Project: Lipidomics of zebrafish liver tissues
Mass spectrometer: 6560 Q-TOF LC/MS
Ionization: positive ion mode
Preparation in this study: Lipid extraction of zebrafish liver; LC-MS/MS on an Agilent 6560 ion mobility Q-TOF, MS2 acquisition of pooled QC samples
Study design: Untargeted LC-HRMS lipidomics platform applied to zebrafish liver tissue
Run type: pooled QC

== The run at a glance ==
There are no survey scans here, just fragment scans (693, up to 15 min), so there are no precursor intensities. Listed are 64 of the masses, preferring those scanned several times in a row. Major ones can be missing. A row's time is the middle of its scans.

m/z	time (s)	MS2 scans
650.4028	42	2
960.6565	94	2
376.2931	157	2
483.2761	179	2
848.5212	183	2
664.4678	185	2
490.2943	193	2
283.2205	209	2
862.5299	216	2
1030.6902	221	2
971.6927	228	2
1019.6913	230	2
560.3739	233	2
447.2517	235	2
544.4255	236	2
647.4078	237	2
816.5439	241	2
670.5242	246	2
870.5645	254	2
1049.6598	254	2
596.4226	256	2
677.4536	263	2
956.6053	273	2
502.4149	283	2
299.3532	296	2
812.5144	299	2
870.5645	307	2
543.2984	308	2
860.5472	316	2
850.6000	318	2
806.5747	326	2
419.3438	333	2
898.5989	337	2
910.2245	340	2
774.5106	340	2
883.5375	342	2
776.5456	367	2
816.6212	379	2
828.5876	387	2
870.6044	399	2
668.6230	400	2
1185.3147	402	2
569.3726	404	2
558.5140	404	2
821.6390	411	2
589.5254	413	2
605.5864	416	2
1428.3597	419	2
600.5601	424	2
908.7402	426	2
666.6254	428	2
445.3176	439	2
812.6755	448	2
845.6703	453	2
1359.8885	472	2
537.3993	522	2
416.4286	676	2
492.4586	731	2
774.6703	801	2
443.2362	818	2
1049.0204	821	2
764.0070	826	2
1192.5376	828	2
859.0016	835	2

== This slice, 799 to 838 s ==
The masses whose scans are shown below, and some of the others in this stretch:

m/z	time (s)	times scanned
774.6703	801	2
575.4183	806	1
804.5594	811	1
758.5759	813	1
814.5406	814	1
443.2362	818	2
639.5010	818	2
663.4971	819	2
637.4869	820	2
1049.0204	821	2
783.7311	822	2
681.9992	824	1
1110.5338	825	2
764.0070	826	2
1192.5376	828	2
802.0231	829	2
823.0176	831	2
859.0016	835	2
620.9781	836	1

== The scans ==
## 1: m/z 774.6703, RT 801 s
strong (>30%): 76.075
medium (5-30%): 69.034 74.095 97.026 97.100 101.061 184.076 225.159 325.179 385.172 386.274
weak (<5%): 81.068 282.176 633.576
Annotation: Fragments with one fitting formula: 97.100 C7H13+, 76.075 C3H10NO+, 69.034 C4H5O+.

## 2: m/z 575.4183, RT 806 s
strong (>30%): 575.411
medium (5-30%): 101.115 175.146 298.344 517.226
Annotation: Best ion formula, uncertain: C29H60NaO9+. Another ion of the same compound would help confirm this.

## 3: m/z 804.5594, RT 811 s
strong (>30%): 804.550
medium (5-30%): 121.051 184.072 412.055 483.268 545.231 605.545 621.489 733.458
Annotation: PC 38:7, C46H78NO8P, [M+H]+; phosphatidylcholine by its class-specific fragments.

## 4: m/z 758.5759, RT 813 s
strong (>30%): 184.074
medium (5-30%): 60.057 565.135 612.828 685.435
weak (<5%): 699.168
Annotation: PC 34:2, C42H80NO8P, [M+H]+; phosphatidylcholine by its class-specific fragments. Sum composition; the individual chains are not resolved.

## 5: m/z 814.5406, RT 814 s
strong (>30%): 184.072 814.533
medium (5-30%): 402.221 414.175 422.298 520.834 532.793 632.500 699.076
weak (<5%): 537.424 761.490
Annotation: Best ion formula, uncertain: C45H78NNaO8P+. Another ion of the same compound would help confirm this.

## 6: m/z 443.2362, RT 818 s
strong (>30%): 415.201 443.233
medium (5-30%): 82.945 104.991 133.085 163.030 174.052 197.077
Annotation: Losses from the precursor: C2H4 to 415.201. Best ion formula, uncertain: C28H31N2O3+.

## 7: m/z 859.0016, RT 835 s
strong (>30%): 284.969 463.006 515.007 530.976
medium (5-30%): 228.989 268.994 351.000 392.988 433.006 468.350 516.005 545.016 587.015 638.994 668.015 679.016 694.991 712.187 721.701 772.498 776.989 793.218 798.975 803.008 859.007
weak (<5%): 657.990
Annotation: Probably not a sample metabolite as such: salt cluster ion, C18H30O22PNa10+. This scan alone may not settle the call.

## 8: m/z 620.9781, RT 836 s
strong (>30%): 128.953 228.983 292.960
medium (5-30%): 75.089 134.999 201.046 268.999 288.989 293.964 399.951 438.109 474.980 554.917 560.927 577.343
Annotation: Reads as inorganic or metal-containing ion. This scan alone may not settle the call.

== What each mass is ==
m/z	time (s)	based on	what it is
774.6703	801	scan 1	no label
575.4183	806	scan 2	tentatively C29H60NaO9+
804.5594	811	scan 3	PC 38:7, C46H78NO8P [M+H]+
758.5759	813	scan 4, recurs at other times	PC 34:2, C42H80NO8P [M+H]+ (perhaps background, or a peak's tail)
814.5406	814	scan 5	tentatively C45H78NNaO8P+
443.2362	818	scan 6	tentatively C28H31N2O3+
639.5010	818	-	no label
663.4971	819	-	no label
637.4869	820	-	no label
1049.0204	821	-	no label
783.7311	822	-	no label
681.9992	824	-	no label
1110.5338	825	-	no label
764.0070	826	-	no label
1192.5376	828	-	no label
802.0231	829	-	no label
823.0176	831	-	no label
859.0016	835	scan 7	probably a salt cluster ion
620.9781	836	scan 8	probably an inorganic or metal-containing ion